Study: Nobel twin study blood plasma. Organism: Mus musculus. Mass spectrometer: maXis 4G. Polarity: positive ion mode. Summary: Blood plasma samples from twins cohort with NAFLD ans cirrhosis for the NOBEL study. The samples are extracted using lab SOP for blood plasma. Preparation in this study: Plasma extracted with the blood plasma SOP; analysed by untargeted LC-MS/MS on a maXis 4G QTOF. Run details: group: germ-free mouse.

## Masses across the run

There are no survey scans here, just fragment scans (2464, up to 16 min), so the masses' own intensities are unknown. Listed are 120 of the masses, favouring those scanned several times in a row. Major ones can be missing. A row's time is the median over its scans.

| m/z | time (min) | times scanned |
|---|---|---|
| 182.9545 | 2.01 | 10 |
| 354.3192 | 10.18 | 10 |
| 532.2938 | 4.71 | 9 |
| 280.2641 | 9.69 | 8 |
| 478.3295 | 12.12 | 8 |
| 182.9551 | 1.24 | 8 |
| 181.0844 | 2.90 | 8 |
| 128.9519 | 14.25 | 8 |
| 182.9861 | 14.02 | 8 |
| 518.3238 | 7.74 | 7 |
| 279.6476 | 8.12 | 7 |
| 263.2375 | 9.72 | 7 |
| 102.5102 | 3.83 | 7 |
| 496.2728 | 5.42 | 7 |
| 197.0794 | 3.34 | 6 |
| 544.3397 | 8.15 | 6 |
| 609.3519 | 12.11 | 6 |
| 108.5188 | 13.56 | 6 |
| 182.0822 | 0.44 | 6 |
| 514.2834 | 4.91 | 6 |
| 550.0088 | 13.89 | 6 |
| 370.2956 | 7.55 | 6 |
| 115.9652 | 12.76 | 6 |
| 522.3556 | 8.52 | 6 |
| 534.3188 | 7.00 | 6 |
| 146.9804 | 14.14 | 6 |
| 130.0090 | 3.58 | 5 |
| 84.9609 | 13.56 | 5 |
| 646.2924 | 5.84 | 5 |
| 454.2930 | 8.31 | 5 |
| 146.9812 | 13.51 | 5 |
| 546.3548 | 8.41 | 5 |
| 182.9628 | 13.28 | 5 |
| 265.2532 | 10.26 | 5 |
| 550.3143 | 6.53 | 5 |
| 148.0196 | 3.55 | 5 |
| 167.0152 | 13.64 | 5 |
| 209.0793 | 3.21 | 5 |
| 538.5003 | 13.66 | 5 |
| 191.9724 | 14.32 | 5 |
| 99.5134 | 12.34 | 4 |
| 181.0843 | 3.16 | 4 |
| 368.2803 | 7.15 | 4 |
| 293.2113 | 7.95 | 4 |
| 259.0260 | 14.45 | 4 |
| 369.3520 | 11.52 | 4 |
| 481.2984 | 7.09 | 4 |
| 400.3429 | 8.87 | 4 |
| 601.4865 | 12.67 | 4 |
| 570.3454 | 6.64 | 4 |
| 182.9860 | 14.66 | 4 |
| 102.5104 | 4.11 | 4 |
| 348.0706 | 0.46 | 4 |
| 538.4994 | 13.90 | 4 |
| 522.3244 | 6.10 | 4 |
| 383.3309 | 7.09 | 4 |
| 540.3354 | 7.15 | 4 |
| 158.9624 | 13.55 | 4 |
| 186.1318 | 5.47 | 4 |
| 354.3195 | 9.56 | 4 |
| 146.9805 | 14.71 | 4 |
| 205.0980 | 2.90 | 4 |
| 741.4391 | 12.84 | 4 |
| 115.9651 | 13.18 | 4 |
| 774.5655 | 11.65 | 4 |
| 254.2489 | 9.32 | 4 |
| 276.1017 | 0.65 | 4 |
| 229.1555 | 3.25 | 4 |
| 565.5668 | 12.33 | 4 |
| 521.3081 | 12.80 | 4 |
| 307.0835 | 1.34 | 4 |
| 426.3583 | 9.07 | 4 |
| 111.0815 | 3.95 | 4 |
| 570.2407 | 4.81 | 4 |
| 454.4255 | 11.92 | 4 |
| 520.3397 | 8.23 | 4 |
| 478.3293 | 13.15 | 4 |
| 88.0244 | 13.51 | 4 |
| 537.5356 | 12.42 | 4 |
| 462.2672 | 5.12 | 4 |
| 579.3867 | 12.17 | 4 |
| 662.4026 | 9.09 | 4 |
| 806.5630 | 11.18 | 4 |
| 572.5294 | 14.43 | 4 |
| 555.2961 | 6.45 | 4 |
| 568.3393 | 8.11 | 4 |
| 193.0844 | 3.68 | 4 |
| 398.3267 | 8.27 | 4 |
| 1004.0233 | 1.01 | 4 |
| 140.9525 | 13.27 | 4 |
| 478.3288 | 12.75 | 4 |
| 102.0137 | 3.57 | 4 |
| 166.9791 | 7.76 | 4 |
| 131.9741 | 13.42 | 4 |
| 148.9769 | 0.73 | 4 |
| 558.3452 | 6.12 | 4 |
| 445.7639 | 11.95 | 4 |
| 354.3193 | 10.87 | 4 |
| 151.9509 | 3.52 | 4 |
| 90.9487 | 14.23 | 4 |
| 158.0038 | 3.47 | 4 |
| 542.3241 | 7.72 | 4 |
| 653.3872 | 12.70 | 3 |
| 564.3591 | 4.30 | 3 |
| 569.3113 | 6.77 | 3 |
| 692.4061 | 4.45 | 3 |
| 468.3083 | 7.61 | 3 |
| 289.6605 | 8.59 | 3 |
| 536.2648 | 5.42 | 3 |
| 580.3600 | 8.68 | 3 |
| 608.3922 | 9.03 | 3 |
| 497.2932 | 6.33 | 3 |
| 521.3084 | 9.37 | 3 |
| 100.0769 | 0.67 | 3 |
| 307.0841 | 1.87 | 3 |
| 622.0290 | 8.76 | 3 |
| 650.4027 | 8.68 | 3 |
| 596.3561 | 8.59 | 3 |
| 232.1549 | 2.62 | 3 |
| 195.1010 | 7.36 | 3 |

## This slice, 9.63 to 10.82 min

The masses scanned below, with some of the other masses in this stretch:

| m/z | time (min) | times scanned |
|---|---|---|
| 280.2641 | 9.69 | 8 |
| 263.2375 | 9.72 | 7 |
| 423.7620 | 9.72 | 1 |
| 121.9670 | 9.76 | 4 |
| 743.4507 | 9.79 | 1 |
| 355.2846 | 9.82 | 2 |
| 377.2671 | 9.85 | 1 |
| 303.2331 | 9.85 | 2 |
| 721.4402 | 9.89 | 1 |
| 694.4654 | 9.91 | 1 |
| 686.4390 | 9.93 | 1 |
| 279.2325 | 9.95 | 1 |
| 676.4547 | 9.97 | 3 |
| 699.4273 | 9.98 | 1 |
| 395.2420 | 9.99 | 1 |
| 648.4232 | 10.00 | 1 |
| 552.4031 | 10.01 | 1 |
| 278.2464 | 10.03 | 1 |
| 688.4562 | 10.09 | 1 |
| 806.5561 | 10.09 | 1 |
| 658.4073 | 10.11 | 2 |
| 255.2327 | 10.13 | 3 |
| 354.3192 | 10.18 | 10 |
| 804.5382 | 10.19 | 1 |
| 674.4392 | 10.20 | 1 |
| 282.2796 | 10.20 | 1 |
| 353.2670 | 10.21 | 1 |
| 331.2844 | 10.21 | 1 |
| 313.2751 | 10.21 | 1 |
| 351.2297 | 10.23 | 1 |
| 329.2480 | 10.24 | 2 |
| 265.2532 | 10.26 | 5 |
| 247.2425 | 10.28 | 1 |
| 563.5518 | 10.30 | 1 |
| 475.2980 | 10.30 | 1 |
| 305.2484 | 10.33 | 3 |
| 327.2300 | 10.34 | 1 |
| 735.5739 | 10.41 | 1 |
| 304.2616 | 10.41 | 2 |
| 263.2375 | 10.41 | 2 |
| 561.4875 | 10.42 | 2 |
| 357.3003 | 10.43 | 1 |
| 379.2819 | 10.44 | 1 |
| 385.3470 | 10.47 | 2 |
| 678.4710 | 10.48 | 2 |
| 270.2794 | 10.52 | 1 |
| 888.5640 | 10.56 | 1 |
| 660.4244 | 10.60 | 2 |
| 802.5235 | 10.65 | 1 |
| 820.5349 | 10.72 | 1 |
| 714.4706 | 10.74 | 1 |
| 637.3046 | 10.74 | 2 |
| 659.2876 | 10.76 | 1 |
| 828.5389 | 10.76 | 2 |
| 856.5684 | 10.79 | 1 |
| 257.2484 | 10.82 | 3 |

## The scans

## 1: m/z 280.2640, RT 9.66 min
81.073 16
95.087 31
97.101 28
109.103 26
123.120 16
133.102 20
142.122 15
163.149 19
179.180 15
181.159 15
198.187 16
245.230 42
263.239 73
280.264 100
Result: A weak lead: FA 18:2 amide, C18H33NO, [M+H]+. (p = 0.58).
Peaks: m/z 95.087 C7H11+; m/z 97.101 C7H13+; m/z 109.103 C8H13+; m/z 133.102 C10H13+; m/z 163.149 C12H19+; m/z 179.180 C13H23+; m/z 181.159 C12H21O+ (loss of C6H13N); m/z 198.187 C12H24NO+ (loss of C6H10); m/z 263.239 C18H31O+ (loss of NH3); m/z 280.264 C18H34NO+ (precursor)

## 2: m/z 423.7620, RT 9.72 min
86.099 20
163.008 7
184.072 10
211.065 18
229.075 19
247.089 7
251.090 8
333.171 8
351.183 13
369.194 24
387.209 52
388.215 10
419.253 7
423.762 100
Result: No formula scored well. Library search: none.

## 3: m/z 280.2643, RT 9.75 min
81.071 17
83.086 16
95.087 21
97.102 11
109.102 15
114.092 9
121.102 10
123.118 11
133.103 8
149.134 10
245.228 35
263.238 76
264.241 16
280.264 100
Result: Ion formula C18H34NO+; adduct and structure open. (p = 1.00).
Peaks: m/z 81.071 C6H9+; m/z 83.086 C6H11+; m/z 95.087 C7H11+; m/z 97.102 C7H13+; m/z 109.102 C8H13+; m/z 114.092 C6H12NO+; m/z 121.102 C9H13+; m/z 123.118 C9H15+; m/z 133.103 C10H13+; m/z 245.228 C18H29+ (loss of H2O + NH3); m/z 263.238 C18H31O+ (loss of NH3); m/z 280.264 C18H34NO+ (precursor)

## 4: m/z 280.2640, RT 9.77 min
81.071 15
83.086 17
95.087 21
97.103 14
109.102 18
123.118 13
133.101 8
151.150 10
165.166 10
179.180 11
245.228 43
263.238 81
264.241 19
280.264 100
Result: Ion formula C18H34NO+; adduct and structure open. (p = 0.99).
Peaks: m/z 81.071 C6H9+; m/z 83.086 C6H11+; m/z 95.087 C7H11+; m/z 97.103 C7H13+; m/z 109.102 C8H13+; m/z 123.118 C9H15+; m/z 133.101 C10H13+; m/z 151.150 C11H19+; m/z 179.180 C13H23+; m/z 245.228 C18H29+ (loss of H2O + NH3); m/z 263.238 C18H31O+ (loss of NH3); m/z 280.264 C18H34NO+ (precursor)

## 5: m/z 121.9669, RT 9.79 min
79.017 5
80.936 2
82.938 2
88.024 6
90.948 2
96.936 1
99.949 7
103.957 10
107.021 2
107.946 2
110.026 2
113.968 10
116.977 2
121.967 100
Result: Reads as inorganic or metal-containing ion. (p = 0.80)

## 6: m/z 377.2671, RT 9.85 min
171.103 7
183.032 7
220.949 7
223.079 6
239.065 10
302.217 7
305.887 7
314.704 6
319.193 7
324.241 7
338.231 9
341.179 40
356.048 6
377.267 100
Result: Ion formula C21H38NaO4+; adduct and structure open. This ion alone may not settle the call.

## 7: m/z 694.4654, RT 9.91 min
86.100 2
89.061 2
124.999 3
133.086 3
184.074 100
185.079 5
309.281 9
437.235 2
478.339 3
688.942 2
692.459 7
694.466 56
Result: Likely the lipid PC 27:1;O2 (C35H68NO10P, [M+H]+). (p = 0.79).
Peaks: m/z 184.074 C5H15NO4P+; m/z 309.281 C20H37O2+; m/z 694.466 C35H69NO10P+ (precursor)

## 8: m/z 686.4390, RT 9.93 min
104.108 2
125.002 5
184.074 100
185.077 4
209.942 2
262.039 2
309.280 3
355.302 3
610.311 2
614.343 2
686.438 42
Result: Likely formula C36H64NO9P ([M+H]+, ion C36H65NO9P+). (p = 0.80).
Peaks: m/z 184.074 C5H15NO4P+; m/z 686.438 C36H65NO9P+ (precursor)

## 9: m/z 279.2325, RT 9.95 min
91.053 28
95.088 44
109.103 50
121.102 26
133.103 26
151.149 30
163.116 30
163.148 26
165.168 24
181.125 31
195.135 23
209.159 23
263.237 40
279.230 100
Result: No formula scored well. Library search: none.

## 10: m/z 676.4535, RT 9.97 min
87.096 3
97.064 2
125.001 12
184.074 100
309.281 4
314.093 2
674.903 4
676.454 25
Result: Likely formula C35H66NO9P ([M+H]+, ion C35H67NO9P+). (p = 0.84). Likely class: Glycerophospholipids.
Peaks: m/z 125.001 C2H6O4P+; m/z 184.074 C5H15NO4P+; m/z 309.281 C20H37O2+; m/z 676.454 C35H67NO9P+ (precursor)

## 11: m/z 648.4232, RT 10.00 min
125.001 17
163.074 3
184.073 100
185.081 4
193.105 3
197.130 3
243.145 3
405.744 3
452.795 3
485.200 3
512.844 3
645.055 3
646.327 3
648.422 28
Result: Best ion formula, uncertain: C33H63NO9P+. (p = 0.75). Likely class: Glycerophospholipids.
Peaks: m/z 125.001 C2H6O4P+; m/z 184.073 C5H15NO4P+; m/z 648.422 C33H63NO9P+ (precursor)

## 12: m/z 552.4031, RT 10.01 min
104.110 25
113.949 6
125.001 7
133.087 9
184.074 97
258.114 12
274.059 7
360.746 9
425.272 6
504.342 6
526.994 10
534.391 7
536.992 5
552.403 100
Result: A weak lead: LPC 20:0, C28H58NO7P, [M+H]+. (p = 0.65).
Peaks: m/z 125.001 C2H6O4P+; m/z 184.074 C5H15NO4P+; m/z 552.403 C28H59NO7P+ (precursor)

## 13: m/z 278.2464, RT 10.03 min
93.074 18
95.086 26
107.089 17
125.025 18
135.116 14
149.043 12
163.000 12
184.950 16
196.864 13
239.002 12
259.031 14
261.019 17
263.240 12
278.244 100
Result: No formula scored well. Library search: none.

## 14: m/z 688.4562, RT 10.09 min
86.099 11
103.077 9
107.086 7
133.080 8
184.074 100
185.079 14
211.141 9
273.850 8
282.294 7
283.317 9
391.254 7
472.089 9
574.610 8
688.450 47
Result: Likely the lipid PS 30:1 (C36H68NO10P, [M+H-H2O]+). (p = 0.75).
Peaks: m/z 107.086 C8H11+; m/z 184.074 C5H15NO4P+

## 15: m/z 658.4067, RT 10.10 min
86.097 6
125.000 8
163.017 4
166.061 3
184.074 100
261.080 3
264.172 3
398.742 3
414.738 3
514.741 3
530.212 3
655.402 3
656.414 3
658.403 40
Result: Best ion formula, uncertain: C34H61NO9P+. This scan alone may not settle the call. (p = 0.80).
Peaks: m/z 86.097 C5H12N+; m/z 125.000 C2H6O4P+; m/z 184.074 C5H15NO4P+

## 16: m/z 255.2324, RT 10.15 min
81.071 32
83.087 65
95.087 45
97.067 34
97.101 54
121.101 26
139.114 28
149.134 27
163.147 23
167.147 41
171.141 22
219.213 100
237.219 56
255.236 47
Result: Ion formula C16H31O2+; adduct and structure open.

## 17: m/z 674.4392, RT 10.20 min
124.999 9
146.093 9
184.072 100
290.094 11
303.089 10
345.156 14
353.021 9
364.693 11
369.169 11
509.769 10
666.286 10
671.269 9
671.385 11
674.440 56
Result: Best ion formula, uncertain: C35H65NO9P+. This scan alone may not settle the call.

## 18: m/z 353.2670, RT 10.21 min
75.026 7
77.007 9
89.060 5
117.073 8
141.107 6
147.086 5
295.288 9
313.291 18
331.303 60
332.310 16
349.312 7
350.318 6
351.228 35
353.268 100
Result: Best ion formula, uncertain: C19H38NaO4+. This ion alone may not settle the call. Some main peaks are unassigned, so the spectrum may be mixed.

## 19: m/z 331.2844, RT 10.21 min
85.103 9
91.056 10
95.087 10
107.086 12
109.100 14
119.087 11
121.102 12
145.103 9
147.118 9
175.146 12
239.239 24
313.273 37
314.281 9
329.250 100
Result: Ion formula C19H39O4+; adduct and structure open.

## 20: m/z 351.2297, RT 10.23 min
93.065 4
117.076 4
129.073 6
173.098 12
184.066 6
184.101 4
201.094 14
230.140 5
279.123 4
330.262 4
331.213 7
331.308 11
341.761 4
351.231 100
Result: Ion formula C22H32NaO2+; adduct and structure open. This ion alone may not settle the call.

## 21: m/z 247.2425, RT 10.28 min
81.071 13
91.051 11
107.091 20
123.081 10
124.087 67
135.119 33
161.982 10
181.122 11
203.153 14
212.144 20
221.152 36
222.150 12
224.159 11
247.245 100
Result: Ion formula C18H31+; adduct and structure open. This scan alone may not settle the call. Some main peaks are unassigned, so the spectrum may be mixed.

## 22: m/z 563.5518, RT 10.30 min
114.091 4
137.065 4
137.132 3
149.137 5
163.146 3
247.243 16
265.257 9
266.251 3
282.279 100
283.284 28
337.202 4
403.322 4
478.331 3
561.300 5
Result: Best ion formula, uncertain: C36H71N2O2+. This scan alone may not settle the call. (p = 0.72).
Peaks: m/z 247.243 C18H31+; m/z 282.279 C18H36NO+

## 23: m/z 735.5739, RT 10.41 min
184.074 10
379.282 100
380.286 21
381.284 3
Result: Ion formula C42H80NaO8+; adduct and structure open. (p = 0.95). Likely class: Glycerolipids.
Peaks: m/z 379.282 C21H40NaO4+

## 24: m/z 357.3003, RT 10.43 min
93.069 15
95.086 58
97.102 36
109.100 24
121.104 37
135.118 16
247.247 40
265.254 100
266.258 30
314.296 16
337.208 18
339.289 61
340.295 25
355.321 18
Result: Ion formula C21H41O4+; adduct and structure open.

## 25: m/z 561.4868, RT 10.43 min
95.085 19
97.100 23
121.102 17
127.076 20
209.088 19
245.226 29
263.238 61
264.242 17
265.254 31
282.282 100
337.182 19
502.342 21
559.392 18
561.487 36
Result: Best ion formula, uncertain: C36H65O4+. Some main peaks are unassigned, so the spectrum may be mixed.

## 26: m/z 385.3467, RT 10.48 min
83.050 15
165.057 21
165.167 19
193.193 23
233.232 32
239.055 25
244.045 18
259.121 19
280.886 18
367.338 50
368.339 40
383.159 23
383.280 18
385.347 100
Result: Ion formula C27H45O+; adduct and structure open. Some main peaks are unassigned, so the spectrum may be mixed.

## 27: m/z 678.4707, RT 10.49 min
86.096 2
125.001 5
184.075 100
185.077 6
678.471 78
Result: Ion formula C35H69NO9P+; adduct and structure open. (p = 0.98). Likely class: Glycerophospholipids.
Peaks: m/z 125.001 C2H6O4P+; m/z 184.075 C5H15NO4P+; m/z 678.471 C35H69NO9P+ (precursor)

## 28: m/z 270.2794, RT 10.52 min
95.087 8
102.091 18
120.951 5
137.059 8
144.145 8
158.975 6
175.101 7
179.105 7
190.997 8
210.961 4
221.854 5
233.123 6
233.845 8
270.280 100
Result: Best ion formula, uncertain: C17H36NO+.

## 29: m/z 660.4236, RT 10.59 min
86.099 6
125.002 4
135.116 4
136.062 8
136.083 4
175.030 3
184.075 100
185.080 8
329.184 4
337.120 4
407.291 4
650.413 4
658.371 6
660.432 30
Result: Best ion formula, uncertain: C34H63NO9P+. (p = 0.64). Likely class: Glycerophospholipids.
Peaks: m/z 136.062 C4H10NO4+; m/z 184.075 C5H15NO4P+; m/z 660.432 C34H63NO9P+ (precursor)

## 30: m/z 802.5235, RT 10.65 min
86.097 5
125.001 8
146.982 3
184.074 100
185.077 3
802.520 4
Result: Best ion formula, uncertain: C42H77NO11P+. (p = 0.79).
Peaks: m/z 86.097 C5H12N+; m/z 125.001 C2H6O4P+; m/z 184.074 C5H15NO4P+; m/z 802.520 C42H77NO11P+ (precursor)

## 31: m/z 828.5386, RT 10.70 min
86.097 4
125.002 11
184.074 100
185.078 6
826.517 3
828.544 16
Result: Likely the lipid PC 36:5;O3 (C44H78NO11P, [M+H]+). (p = 0.77).
Peaks: m/z 184.074 C5H15NO4P+; m/z 828.544 C44H79NO11P+ (precursor)

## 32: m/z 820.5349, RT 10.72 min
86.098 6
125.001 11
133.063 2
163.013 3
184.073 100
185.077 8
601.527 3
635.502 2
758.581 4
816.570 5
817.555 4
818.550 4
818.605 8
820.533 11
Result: Best ion formula, uncertain: C42H79NO12P+. This ion alone may not settle the call. (p = 0.54).
Peaks: m/z 86.098 C5H12N+; m/z 125.001 C2H6O4P+; m/z 184.073 C5H15NO4P+; m/z 820.533 C42H79NO12P+ (precursor)

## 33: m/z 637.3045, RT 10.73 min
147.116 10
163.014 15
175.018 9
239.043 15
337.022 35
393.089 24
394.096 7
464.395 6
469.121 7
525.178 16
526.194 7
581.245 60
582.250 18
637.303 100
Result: Neutral losses: C4H8 to 581.245. No formula scored well. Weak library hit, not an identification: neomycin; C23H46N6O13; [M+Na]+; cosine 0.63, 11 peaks.

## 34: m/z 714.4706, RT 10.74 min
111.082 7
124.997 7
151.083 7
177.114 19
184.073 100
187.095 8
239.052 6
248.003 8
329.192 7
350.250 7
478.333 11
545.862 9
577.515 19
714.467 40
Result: Best ion formula, uncertain: C38H69NO9P+. (p = 0.82). Likely class: Glycerophospholipids.
Peaks: m/z 111.082 C7H11O+; m/z 184.073 C5H15NO4P+; m/z 329.192 C24H25O+; m/z 350.250 C24H32NO+; m/z 478.333 C24H49NO6P+; m/z 714.467 C38H69NO9P+ (precursor)

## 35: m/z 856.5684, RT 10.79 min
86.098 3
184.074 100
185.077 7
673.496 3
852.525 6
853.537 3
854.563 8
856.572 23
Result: Best ion formula, uncertain: C48H82NNaO8P+. What was isolated is the M+2 isotope of that ion. (p = 0.53)

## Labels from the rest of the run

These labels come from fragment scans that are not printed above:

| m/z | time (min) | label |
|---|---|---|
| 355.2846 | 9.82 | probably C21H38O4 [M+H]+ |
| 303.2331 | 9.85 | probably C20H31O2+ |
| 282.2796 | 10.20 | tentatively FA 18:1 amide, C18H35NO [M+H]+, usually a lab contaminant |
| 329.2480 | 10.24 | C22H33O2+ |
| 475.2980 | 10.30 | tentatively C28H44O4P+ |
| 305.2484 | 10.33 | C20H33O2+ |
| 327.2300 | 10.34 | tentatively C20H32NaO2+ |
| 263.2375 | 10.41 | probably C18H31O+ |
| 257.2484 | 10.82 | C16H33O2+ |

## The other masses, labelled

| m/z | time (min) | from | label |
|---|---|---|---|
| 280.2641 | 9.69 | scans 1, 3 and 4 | tentatively FA 18:2 amide, C18H33NO [M+H]+ |
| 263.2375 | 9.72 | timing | probably [M+H-NH3]+ of the molecule that gives 280.2641 (tentatively FA 18:2 amide) |
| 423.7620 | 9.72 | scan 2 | unknown |
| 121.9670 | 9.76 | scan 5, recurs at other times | probably an inorganic or metal-containing ion (perhaps background, or a peak's tail) |
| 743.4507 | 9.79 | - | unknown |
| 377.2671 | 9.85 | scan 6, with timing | probably [M+Na]+ of the molecule that gives 355.2846 (C21H38O4) |
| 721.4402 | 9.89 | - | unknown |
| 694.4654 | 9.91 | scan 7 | likely PC 27:1;O2, C35H68NO10P [M+H]+ |
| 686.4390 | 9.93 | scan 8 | probably C36H64NO9P [M+H]+ |
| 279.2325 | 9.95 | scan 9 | unknown |
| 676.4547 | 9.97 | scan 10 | probably C35H66NO9P [M+H]+ |
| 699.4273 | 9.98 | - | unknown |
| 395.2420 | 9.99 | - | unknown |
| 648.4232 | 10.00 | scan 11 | tentatively C33H63NO9P+ |
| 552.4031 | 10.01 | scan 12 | tentatively LPC 20:0, C28H58NO7P [M+H]+ |
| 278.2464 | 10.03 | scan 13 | unknown |
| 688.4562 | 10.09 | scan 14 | likely PS 30:1, C36H68NO10P [M+H-H2O]+ |
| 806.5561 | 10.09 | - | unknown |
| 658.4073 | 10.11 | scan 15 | tentatively C34H61NO9P+ |
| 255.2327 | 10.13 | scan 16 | probably C16H31O2+ |
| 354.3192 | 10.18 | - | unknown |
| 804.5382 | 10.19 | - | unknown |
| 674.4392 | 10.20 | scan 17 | tentatively C35H65NO9P+ |
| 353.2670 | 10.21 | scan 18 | tentatively C19H38NaO4+ (the spectrum may be mixed) |
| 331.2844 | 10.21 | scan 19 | probably C19H39O4+ |
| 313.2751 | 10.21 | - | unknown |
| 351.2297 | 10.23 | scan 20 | probably C22H32NaO2+ |
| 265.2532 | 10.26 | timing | probably [M+H-NH3]+ of the molecule that gives 282.2796 (tentatively FA 18:1 amide), usually a lab contaminant |
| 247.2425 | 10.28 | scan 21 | probably C18H31+ (the spectrum may be mixed) |
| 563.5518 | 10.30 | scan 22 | tentatively C36H71N2O2+ |
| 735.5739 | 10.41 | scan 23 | C42H80NaO8+ |
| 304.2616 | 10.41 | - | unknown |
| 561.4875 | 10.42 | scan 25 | tentatively C36H65O4+ (the spectrum may be mixed) |
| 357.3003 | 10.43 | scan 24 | probably C21H41O4+ |
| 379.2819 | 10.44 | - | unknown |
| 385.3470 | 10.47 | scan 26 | probably C27H45O+ (the spectrum may be mixed) |
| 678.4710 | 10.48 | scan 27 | C35H69NO9P+ |
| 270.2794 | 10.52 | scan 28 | tentatively C17H36NO+ |
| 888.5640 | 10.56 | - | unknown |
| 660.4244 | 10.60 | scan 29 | tentatively C34H63NO9P+ |
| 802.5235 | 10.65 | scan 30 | tentatively C42H77NO11P+ |
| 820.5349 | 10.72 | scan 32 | tentatively C42H79NO12P+ |
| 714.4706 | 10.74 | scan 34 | tentatively C38H69NO9P+ |
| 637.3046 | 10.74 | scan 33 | unknown |
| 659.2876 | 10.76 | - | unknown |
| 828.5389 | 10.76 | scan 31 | likely PC 36:5;O3, C44H78NO11P [M+H]+ |
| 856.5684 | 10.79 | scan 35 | perhaps an isotope peak of C48H82NNaO8P+ |

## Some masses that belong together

- At 9.69 min, 2 masses probably come from one molecule, tentatively FA 18:2 amide (C18H33NO): 280.2641 [M+H]+ and 263.2375 [M+H-NH3]+.
- At 9.82 min, 2 masses probably come from one molecule, C21H38O4: 355.2846 [M+H]+ and 377.2671 [M+Na]+.
- At 10.20 min, 2 masses probably come from one molecule, tentatively FA 18:1 amide (C18H35NO), usually a lab contaminant: 282.2796 [M+H]+ and 265.2532 [M+H-NH3]+.